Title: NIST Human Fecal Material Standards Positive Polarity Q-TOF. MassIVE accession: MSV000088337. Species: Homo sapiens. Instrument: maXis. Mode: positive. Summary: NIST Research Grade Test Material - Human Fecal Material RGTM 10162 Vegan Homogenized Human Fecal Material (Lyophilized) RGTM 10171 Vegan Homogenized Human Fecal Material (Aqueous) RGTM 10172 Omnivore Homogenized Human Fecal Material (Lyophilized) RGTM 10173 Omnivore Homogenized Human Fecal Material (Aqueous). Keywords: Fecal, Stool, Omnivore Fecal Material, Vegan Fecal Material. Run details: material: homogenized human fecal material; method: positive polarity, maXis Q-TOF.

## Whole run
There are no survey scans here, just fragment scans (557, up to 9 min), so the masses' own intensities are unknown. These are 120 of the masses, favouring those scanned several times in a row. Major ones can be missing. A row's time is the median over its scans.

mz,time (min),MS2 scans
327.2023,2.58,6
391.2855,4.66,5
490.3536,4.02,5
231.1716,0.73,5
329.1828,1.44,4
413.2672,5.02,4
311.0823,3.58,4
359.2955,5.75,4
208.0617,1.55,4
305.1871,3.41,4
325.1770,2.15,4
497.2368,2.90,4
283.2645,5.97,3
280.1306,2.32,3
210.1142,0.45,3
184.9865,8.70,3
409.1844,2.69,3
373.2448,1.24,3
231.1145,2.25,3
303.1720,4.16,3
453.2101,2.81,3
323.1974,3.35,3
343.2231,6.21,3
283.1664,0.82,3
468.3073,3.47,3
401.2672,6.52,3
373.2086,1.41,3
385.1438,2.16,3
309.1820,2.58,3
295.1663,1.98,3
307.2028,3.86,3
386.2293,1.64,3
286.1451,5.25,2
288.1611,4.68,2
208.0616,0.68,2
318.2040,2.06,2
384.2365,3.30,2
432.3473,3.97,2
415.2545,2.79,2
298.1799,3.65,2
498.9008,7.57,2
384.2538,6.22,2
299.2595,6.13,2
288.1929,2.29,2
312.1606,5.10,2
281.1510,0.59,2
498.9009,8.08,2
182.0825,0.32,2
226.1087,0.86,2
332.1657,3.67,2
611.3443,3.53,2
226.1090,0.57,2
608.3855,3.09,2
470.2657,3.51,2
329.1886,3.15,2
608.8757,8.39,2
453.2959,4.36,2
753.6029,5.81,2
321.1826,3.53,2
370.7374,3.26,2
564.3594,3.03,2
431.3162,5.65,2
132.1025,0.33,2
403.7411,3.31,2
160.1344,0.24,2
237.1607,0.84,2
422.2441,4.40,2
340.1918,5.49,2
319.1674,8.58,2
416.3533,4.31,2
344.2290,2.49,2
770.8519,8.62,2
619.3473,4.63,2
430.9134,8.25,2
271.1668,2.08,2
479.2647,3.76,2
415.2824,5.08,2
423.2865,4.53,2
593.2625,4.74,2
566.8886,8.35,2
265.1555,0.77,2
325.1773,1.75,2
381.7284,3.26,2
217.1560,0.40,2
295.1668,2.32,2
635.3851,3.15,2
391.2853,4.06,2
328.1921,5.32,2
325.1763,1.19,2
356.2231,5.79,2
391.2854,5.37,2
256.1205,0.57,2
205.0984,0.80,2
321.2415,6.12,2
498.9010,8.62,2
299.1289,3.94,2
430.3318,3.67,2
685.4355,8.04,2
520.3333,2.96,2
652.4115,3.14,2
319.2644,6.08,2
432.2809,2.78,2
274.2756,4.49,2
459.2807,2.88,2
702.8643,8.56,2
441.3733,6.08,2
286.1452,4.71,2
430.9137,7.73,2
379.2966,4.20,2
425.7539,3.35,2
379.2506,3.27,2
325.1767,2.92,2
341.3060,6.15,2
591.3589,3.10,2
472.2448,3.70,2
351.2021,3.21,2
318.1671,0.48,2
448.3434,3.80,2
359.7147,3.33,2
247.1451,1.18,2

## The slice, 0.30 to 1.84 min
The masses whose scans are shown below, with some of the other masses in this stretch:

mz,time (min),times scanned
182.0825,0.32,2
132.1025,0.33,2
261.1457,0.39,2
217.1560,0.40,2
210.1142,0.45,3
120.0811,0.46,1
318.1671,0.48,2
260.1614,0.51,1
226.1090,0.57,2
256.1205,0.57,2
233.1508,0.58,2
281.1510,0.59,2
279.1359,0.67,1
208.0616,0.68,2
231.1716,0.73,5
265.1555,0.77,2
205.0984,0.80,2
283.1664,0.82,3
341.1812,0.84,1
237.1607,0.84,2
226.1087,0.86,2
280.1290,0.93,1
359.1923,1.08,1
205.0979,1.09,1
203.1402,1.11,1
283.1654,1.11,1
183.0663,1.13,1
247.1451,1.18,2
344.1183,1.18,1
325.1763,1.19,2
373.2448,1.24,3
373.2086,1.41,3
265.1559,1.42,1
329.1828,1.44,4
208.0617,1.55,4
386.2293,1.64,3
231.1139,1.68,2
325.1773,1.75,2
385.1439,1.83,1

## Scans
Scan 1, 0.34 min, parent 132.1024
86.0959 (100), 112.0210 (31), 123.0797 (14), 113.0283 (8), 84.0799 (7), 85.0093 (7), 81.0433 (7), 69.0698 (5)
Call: C6H14NO2+; most likely C6H13NO2 as [M+H]+. No structure assigned. Confidence 0.99.
Peak formulas, by exact mass: 86.0959 C5H12N+ loss of CH2O2; 84.0799 C5H10N+ loss of CH4O2; 69.0698 C5H9+ loss of CH5NO2

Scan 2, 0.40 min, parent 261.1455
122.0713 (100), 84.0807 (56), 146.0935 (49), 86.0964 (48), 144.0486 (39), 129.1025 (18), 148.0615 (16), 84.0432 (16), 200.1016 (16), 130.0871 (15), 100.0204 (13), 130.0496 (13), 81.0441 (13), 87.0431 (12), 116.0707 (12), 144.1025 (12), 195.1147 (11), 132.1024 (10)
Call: Best ion formula, uncertain: C11H21N2O5+. Confidence 0.69.
Peak formulas, by exact mass: 195.1147 C10H15N2O2+; 148.0615 C5H10NO4+ loss of C6H11NO; 144.1025 C7H14NO2+ loss of C4H7NO3; 132.1024 C6H14NO2+ loss of C5H7NO3; 130.0871 C6H12NO2+ loss of C5H9NO3; 130.0496 C5H8NO3+ loss of C6H13NO2; 129.1025 C6H13N2O+ loss of C5H8O4; 116.0707 C5H10NO2+ loss of C6H11NO3; 87.0431 C4H7O2+ loss of C7H14N2O3; 86.0964 C5H12N+ loss of C6H9NO5; 84.0807 C5H10N+ loss of C6H11NO5; 84.0432 C4H6NO+ loss of C7H15NO4; 81.0441 C4H5N2+ loss of C7H16O5

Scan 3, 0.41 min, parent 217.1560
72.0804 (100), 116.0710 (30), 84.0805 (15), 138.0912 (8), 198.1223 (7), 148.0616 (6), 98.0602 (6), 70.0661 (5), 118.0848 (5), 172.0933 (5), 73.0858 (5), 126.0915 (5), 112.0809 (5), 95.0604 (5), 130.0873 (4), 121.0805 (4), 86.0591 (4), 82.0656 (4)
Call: C10H21N2O3+; most likely C10H20N2O3 as [M+H]+. No structure assigned. Confidence 0.91.
Possible structures for C10H20N2O3 [M+H]+ (probability): Valylvaline, CC(C)C(N)C(=O)NC(C(=O)O)C(C)C, p=16%; something else, p=84%
Peak formulas, by exact mass: 138.0912 C8H12NO+; 130.0873 C6H12NO2+ loss of C4H9NO; 126.0915 C7H12NO+ loss of C3H9NO2; 116.0710 C5H10NO2+ loss of C5H11NO; 98.0602 C5H8NO+ loss of C5H13NO2; 95.0604 C5H7N2+; 86.0591 C4H8NO+ loss of C6H13NO2; 84.0805 C5H10N+ loss of C5H11NO3; 72.0804 C4H10N+ loss of C6H11NO3; 70.0661 C4H8N+ loss of C6H13NO3

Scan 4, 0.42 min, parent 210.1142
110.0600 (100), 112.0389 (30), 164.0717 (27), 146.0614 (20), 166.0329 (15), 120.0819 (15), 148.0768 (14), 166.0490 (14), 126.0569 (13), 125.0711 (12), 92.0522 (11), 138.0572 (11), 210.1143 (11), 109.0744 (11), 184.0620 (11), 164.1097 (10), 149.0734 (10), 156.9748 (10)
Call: C11H16NO3+; most likely C11H15NO3 as [M+H]+. No structure assigned. Confidence 0.77.
Peak formulas, by exact mass: 210.1143 C11H16NO3+ precursor; 166.0490 C8H8NO3+ loss of C3H8; 164.0717 C9H10NO2+ loss of C2H6O; 148.0768 C9H10NO+ loss of C2H6O2; 146.0614 C9H8NO+; 126.0569 C6H8NO2+ loss of C5H8O; 120.0819 C8H10N+ loss of C3H6O3; 112.0389 C5H6NO2+ loss of C6H10O; 110.0600 C6H8NO+ loss of C5H8O2

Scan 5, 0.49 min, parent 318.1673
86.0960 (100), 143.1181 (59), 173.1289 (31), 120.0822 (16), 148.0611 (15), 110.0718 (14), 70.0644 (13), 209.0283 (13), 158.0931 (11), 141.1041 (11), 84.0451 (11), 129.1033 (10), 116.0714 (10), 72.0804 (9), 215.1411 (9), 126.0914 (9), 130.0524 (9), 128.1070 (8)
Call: C13H24N3O6+; most likely C13H23N3O6 as [M+H]+. No structure assigned. Confidence 0.95.
Peak formulas, by exact mass: 215.1411 C10H19N2O3+ loss of C3H5NO3; 173.1289 C8H17N2O2+ loss of C5H7NO4; 158.0931 C6H12N3O2+ loss of C7H12O4; 148.0611 C5H10NO4+ loss of C8H14N2O2; 143.1181 C7H15N2O+ loss of C6H9NO5; 141.1041 C7H13N2O+ loss of C6H11NO5; 129.1033 C6H13N2O+ loss of C7H11NO5; 128.1070 C7H14NO+ loss of C6H10N2O5; 126.0914 C7H12NO+ loss of C6H12N2O5; 120.0822 C8H10N+ loss of C5H14N2O6; 116.0714 C5H10NO2+; 110.0718 C5H8N3+; 86.0960 C5H12N+; 84.0451 C4H6NO+; 72.0804 C4H10N+; 70.0644 C4H8N+

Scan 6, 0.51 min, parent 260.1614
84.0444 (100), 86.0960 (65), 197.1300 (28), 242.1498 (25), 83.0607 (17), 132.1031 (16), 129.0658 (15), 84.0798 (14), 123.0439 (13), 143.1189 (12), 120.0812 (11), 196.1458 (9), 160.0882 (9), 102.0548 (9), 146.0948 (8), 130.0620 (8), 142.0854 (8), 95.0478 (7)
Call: Tentatively Gln-Leu, CC(C)CC(NC(=O)C(N)CCC(N)=O)C(=O)O or a related isomer (C11H21N3O4, [M+H]+). Confidence 0.50.
Peak formulas, by exact mass: 242.1498 C11H20N3O3+ loss of H2O; 197.1300 C10H17N2O2+ loss of CH5NO2; 196.1458 C10H18N3O+ loss of CH2O2 + H2O; 160.0882 C9H10N3+; 143.1189 C7H15N2O+ loss of C4H7NO3; 142.0854 C7H12NO2+ loss of C4H10N2O2; 132.1031 C6H14NO2+ loss of C5H8N2O2; 130.0620 C4H8N3O2+ loss of C7H14O2; 129.0658 C5H9N2O2+ loss of C6H13NO2; 123.0439 C7H7O2+; 120.0812 C8H10N+; 102.0548 C4H8NO2+ loss of C7H14N2O2; 86.0960 C5H12N+ loss of C6H10N2O4; 84.0798 C5H10N+ loss of C6H12N2O4; 84.0444 C4H6NO+ loss of C7H16N2O3; 83.0607 C4H7N2+ loss of C7H15NO4

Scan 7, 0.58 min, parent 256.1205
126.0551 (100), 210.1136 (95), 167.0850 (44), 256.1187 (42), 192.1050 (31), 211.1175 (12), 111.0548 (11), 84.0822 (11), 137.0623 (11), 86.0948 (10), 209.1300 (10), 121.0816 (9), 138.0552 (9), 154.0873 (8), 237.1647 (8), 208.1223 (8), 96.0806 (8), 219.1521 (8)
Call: Neutral losses: CH2O2 to 210.1136, CH2O2 + H2O to 192.1050. Small ions: 84.0822 C5H10N+. No confident formula. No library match.

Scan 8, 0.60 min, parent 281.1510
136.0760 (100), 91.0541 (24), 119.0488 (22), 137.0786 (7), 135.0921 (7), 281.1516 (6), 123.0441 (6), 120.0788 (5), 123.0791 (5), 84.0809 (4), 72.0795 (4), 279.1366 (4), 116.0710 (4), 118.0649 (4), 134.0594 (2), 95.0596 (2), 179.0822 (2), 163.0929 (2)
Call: [M+H]+ of C14H20N2O4. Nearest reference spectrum Tyrosyl-Valine, CC(C)C(NC(=O)C(N)Cc1ccc(O)cc1)C(=O)O; the fit is partial, so an isomer is as likely.
Peak formulas, by exact mass: 281.1516 C14H21N2O4+ precursor; 136.0760 C8H10NO+ loss of C6H11NO3; 119.0488 C8H7O+ loss of C6H14N2O3; 116.0710 C5H10NO2+ loss of C9H11NO2; 91.0541 C7H7+ loss of C7H14N2O4; 72.0795 C4H10N+

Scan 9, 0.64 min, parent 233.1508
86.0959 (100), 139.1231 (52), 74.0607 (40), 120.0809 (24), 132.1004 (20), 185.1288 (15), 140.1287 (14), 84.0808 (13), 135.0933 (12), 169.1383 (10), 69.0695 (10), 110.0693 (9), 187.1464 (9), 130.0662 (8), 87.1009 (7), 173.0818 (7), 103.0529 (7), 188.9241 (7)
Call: C10H21N2O4+; most likely C10H20N2O4 as [M+H]+. No structure assigned. Confidence 0.96.
Peak formulas, by exact mass: 187.1464 C9H19N2O2+ loss of CH2O2; 185.1288 C9H17N2O2+ loss of CH4O2; 173.0818 C8H13O4+ loss of C2H8N2; 139.1231 C8H15N2+ loss of C2H6O4; 135.0933 C8H11N2+; 130.0662 C9H8N+; 120.0809 C8H10N+; 86.0959 C5H12N+ loss of C5H9NO4; 84.0808 C5H10N+ loss of C5H11NO4; 74.0607 C3H8NO+ loss of C7H13NO3; 69.0695 C5H9+ loss of C5H12N2O4

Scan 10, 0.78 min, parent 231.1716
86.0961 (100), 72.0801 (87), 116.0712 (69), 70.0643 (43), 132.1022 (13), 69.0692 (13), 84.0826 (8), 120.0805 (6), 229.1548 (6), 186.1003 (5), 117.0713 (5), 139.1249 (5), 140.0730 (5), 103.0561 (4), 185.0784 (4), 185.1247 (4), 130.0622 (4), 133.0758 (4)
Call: Tentatively H-Ile-Val-OH, CCC(C)C(N)C(=O)NC(C(=O)O)C(C)C or a related isomer (C11H22N2O3, [M+H]+). Confidence 0.58. Likely class: Carboxylic acids and derivatives.
Possible structures for C11H22N2O3 [M+H]+ (probability): H-Ile-Val-OH, CCC(C)C(N)C(=O)NC(C(=O)O)C(C)C, p=11%; Leucylvaline, CC(C)CC(N)C(=O)NC(C(=O)O)C(C)C, p=9%; something else, p=80%
Peak formulas, by exact mass: 139.1249 C8H15N2+ loss of C3H8O3; 132.1022 C6H14NO2+ loss of C5H9NO; 120.0805 C8H10N+; 117.0713 C9H9+; 116.0712 C5H10NO2+ loss of C6H13NO; 103.0561 C8H7+; 86.0961 C5H12N+ loss of C6H11NO3; 84.0826 C5H10N+ loss of C6H13NO3; 72.0801 C4H10N+ loss of C7H13NO3; 70.0643 C4H8N+ loss of C7H15NO3; 69.0692 C5H9+ loss of C6H14N2O3

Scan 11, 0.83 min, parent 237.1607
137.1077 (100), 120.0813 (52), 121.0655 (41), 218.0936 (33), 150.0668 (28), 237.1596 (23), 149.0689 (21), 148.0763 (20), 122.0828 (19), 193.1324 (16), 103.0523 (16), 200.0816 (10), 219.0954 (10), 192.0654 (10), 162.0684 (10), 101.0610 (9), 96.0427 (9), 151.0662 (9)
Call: Best ion formula, uncertain: C13H21N2O2+. This spectrum alone may not be enough to confirm it. Confidence 0.58.
Peak formulas, by exact mass: 237.1596 C13H21N2O2+ precursor; 193.1324 C11H17N2O+ loss of C2H4O; 148.0763 C9H10NO+ loss of C4H11NO; 137.1077 C8H13N2+ loss of C5H8O2; 121.0655 C8H9O+ loss of C5H12N2O; 120.0813 C8H10N+ loss of C5H11NO2; 101.0610 C5H9O2+ loss of C8H12N2

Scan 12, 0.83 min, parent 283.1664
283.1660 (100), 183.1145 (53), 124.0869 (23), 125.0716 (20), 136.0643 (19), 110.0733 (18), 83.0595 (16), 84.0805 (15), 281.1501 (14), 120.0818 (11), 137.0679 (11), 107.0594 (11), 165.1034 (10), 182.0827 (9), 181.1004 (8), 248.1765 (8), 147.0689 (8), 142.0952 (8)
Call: Best ion formula, uncertain: C14H23N2O4+. A better scan would help confirm this. Confidence 0.65.
Peak formulas, by exact mass: 283.1660 C14H23N2O4+ precursor; 183.1145 C9H15N2O2+ loss of C5H8O2; 182.0827 C9H12NO3+ loss of C5H11NO; 165.1034 C9H13N2O+ loss of C5H10O3; 125.0716 C6H9N2O+ loss of C8H14O3; 120.0818 C8H10N+ loss of C6H13NO4; 107.0594 C6H7N2+ loss of C8H16O4; 84.0805 C5H10N+ loss of C9H13NO4; 83.0595 C4H7N2+

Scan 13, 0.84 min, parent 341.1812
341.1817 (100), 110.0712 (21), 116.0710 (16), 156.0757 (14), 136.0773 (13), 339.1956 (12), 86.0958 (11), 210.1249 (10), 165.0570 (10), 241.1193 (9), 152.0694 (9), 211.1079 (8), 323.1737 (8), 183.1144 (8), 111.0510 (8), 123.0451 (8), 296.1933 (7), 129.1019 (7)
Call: Small ions: 116.0710 C5H10NO2+, 86.0958 C5H12N+. Candidate ion formulas, none certain: C15H25N4O5+, score 0.20. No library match.

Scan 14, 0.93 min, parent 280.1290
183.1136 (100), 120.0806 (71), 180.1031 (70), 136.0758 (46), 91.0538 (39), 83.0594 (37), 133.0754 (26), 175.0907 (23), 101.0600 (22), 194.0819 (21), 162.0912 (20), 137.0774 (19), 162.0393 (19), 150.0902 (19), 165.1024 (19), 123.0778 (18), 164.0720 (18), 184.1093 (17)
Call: Tentatively asparaginyl-phenylalanine, NC(=O)CC(N)C(=O)NC(Cc1ccccc1)C(=O)O or a related isomer (C13H17N3O4, [M+H]+). A better scan would help confirm this. Confidence 0.64.
Possible structures for C13H17N3O4 [M+H]+ (probability): asparaginyl-phenylalanine, NC(=O)CC(N)C(=O)NC(Cc1ccccc1)C(=O)O, p=36%; something else, p=64%
Peak formulas, by exact mass: 194.0819 C10H12NO3+ loss of C3H6N2O; 184.1093 C8H14N3O2+ loss of C5H4O2; 183.1136 C9H15N2O2+ loss of C4H3NO2; 180.1031 C10H14NO2+ loss of C3H4N2O2; 165.1024 C9H13N2O+ loss of C4H5NO3; 164.0720 C9H10NO2+ loss of C4H8N2O2; 162.0912 C10H12NO+ loss of C3H6N2O3; 136.0758 C8H10NO+ loss of C5H8N2O3; 133.0754 C8H9N2+ loss of C5H9NO4; 123.0778 C3H11N2O3+ loss of C10H7NO; 120.0806 C8H10N+ loss of C5H8N2O4; 101.0600 C5H9O2+ loss of C8H9N3O2; 91.0538 C7H7+ loss of C6H11N3O4; 83.0594 C4H7N2+ loss of C9H11NO4

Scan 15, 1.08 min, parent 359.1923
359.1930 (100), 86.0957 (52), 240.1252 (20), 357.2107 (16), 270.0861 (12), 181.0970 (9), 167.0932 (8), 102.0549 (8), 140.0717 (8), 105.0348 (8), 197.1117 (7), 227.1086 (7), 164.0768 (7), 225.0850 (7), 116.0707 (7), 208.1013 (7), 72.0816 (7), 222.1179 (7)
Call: Small ions: 116.0707 C5H10NO2+, 102.0549 C4H8NO2+, 86.0957 C5H12N+, 72.0816 C4H10N+. No confident formula. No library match.

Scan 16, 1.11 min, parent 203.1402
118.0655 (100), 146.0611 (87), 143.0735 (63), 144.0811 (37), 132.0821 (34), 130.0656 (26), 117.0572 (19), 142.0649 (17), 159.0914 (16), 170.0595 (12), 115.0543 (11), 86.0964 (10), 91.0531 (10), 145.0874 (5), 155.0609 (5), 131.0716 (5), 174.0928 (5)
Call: Tentatively Ala-Leu, CC(C)CC(NC(=O)C(C)N)C(=O)O or a related isomer (C9H18N2O3, [M+H]+). Some main peaks are unassigned, so the spectrum may be mixed.

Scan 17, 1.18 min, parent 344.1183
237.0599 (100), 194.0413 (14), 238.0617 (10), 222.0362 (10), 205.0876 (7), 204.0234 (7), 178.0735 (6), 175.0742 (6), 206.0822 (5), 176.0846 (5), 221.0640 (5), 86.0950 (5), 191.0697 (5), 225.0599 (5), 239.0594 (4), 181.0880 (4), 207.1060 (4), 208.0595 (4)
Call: Likely calcium adduct ion: CaC17H22NO4+. Confidence 0.51.

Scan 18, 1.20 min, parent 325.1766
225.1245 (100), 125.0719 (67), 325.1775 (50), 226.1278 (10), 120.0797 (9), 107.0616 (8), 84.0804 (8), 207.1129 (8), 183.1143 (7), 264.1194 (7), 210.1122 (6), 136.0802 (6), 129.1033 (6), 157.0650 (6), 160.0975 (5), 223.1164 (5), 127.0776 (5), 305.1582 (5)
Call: Small ions: 84.0804 C5H10N+. Candidate ion formulas, none certain: C16H25N2O5+, score 0.30. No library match.

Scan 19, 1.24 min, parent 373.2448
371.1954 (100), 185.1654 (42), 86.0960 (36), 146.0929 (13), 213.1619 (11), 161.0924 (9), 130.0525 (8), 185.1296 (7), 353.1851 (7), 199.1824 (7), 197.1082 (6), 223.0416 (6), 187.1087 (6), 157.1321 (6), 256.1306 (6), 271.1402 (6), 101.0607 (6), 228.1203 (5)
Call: Best ion formula, uncertain: C17H33N4O5+. Confidence 0.69.
Peak formulas, by exact mass: 271.1402 C11H19N4O4+ loss of C6H14O; 256.1306 C11H18N3O4+ loss of C6H15NO; 213.1619 C11H21N2O2+ loss of C6H12N2O3; 199.1824 C11H23N2O+ loss of C6H10N2O4; 197.1082 C13H13N2+; 187.1087 C8H15N2O3+ loss of C9H18N2O2; 185.1654 C10H21N2O+ loss of C7H12N2O4; 185.1296 C9H17N2O2+ loss of C8H16N2O3; 161.0924 C6H13N2O3+; 146.0929 C5H12N3O2+; 101.0607 C5H9O2+; 86.0960 C5H12N+

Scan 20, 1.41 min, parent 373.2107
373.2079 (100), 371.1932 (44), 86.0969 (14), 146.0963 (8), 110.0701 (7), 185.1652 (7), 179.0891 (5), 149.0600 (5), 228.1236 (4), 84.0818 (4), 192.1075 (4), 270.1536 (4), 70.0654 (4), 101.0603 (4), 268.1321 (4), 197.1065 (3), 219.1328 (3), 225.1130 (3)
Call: C16H29N4O6+; most likely C16H28N4O6 as [M+H]+. No structure assigned. A better scan would help confirm this. Confidence 0.79.
Peak formulas, by exact mass: 373.2079 C16H29N4O6+ precursor; 268.1321 C12H18N3O4+ loss of C4H11NO2; 228.1236 C11H18NO4+ loss of C5H11N3O2; 219.1328 C9H19N2O4+ loss of C7H10N2O2; 197.1065 C13H13N2+; 185.1652 C10H21N2O+ loss of C6H8N2O5; 149.0600 C9H9O2+; 146.0963 C10H12N+; 110.0701 C5H8N3+; 101.0603 C5H9O2+; 86.0969 C5H12N+; 84.0818 C5H10N+; 70.0654 C4H8N+

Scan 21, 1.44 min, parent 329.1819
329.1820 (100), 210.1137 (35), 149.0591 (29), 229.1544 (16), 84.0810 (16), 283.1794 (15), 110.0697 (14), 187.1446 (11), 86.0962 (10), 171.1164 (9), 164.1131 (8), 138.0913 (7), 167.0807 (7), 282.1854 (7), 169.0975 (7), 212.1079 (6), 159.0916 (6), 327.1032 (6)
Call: Small ions: 86.0962 C5H12N+, 84.0810 C5H10N+. No confident formula. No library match.

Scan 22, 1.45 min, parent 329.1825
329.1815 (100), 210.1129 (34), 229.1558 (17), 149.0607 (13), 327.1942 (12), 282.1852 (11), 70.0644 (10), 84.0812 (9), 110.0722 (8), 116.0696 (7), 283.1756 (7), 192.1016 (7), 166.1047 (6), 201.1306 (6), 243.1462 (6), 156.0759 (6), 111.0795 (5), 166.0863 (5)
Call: Neutral losses: CH2O2 to 283.1756. Small ions: 116.0696 C5H10NO2+, 84.0812 C5H10N+, 70.0644 C4H8N+. Candidate ion formulas, none certain: C14H25N4O5+, score 0.29. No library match.

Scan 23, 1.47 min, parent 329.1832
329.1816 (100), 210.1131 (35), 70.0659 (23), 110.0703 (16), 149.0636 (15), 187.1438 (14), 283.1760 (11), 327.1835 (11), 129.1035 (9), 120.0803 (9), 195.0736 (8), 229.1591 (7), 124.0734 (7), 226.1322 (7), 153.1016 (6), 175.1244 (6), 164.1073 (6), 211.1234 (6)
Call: Best ion formula, uncertain: C14H25N4O5+. This spectrum alone may not be enough to confirm it. Confidence 0.58.
Peak formulas, by exact mass: 329.1816 C14H25N4O5+ precursor; 283.1760 C13H23N4O3+ loss of CH2O2; 210.1131 C11H16NO3+ loss of C3H9N3O2; 195.0736 C4H11N4O5+ loss of C10H14; 187.1438 C9H19N2O2+ loss of C5H6N2O3; 175.1244 C11H15N2+ loss of C3H10N2O5; 164.1073 C10H14NO+ loss of C4H11N3O4; 153.1016 C8H13N2O+ loss of C6H12N2O4; 129.1035 C6H13N2O+; 120.0803 C8H10N+; 110.0703 C5H8N3+; 70.0659 C4H8N+

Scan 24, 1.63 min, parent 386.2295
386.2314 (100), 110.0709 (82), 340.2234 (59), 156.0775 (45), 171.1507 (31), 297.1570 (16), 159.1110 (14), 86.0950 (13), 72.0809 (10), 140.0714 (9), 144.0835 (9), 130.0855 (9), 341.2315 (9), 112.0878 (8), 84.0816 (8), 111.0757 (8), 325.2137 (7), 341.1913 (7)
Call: Best ion formula, uncertain: C18H32N3O6+. A better scan would help confirm this. Confidence 0.77.
Peak formulas, by exact mass: 386.2314 C18H32N3O6+ precursor; 340.2234 C17H30N3O4+ loss of CH2O2; 325.2137 C17H29N2O4+ loss of CH3NO2; 171.1507 C9H19N2O+; 156.0775 C6H10N3O2+; 140.0714 C7H10NO2+; 130.0855 C6H12NO2+; 112.0878 C5H10N3+; 110.0709 C5H8N3+; 84.0816 C5H10N+; 72.0809 C4H10N+

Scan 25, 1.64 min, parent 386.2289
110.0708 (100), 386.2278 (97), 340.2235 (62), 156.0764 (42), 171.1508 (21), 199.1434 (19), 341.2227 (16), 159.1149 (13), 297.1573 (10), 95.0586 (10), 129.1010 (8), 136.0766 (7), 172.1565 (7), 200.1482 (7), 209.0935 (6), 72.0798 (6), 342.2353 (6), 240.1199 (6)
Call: Best ion formula, uncertain: C18H32N3O6+. Confidence 0.62.
Peak formulas, by exact mass: 386.2278 C18H32N3O6+ precursor; 340.2235 C17H30N3O4+ loss of CH2O2; 240.1199 C7H18N3O6+ loss of C11H14; 209.0935 C10H13N2O3+ loss of C8H19NO3; 199.1434 C10H19N2O2+ loss of C8H13NO4; 171.1508 C9H19N2O+; 159.1149 C7H15N2O2+; 156.0764 C6H10N3O2+; 136.0766 C8H10NO+; 110.0708 C5H8N3+; 72.0798 C4H10N+

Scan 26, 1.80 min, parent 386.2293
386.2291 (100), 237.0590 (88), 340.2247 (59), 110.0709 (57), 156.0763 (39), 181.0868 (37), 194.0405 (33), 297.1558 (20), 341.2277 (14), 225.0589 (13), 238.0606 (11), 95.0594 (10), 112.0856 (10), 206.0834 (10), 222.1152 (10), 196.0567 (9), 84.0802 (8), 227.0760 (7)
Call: Best ion formula, uncertain: C18H32N3O6+. A better scan would help confirm this. Confidence 0.76.
Peak formulas, by exact mass: 386.2291 C18H32N3O6+ precursor; 340.2247 C17H30N3O4+ loss of CH2O2; 206.0834 C11H12NO3+; 196.0567 C4H10N3O6+ loss of C14H22; 194.0405 C4H8N3O6+ loss of C14H24; 181.0868 C10H13O3+; 156.0763 C6H10N3O2+; 110.0709 C5H8N3+; 95.0594 C5H7N2+; 84.0802 C5H10N+

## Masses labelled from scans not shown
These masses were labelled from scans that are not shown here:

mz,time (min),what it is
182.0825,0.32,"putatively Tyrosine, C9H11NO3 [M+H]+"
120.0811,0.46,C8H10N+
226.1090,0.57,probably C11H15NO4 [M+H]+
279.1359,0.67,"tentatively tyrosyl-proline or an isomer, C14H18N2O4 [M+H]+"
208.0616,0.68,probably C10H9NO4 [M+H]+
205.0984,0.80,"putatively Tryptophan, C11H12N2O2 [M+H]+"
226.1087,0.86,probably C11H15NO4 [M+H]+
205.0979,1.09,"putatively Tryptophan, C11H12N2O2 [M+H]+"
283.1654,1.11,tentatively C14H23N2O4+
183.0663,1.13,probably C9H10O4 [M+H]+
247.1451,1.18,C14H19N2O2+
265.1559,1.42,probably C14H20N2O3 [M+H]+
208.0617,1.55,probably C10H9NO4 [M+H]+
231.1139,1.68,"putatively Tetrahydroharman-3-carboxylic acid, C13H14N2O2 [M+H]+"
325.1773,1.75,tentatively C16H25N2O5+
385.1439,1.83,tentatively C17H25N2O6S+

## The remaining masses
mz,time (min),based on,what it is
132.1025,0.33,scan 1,probably C6H13NO2 [M+H]+
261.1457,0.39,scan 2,tentatively C11H21N2O5+
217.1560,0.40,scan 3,probably C10H20N2O3 [M+H]+
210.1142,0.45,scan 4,probably C11H15NO3 [M+H]+
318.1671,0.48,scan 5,probably C13H23N3O6 [M+H]+
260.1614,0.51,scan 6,"tentatively Gln-Leu or an isomer, C11H21N3O4 [M+H]+"
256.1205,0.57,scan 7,unknown
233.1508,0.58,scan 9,probably C10H20N2O4 [M+H]+
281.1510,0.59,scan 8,"tentatively Tyrosyl-Valine or an isomer, C14H20N2O4 [M+H]+"
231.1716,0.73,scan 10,"tentatively H-Ile-Val-OH or an isomer, C11H22N2O3 [M+H]+"
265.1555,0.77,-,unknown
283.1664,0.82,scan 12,tentatively C14H23N2O4+
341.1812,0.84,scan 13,unknown
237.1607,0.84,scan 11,tentatively C13H21N2O2+
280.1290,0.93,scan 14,"tentatively asparaginyl-phenylalanine or an isomer, C13H17N3O4 [M+H]+"
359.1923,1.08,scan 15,unknown
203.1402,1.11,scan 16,"tentatively Ala-Leu or an isomer, C9H18N2O3 [M+H]+ (the spectrum may be mixed)"
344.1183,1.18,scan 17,probably a calcium adduct ion
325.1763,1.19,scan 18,unknown
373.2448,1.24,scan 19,tentatively C17H33N4O5+
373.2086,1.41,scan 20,probably C16H28N4O6 [M+H]+
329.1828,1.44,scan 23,tentatively C14H25N4O5+
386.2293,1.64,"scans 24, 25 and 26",tentatively C18H32N3O6+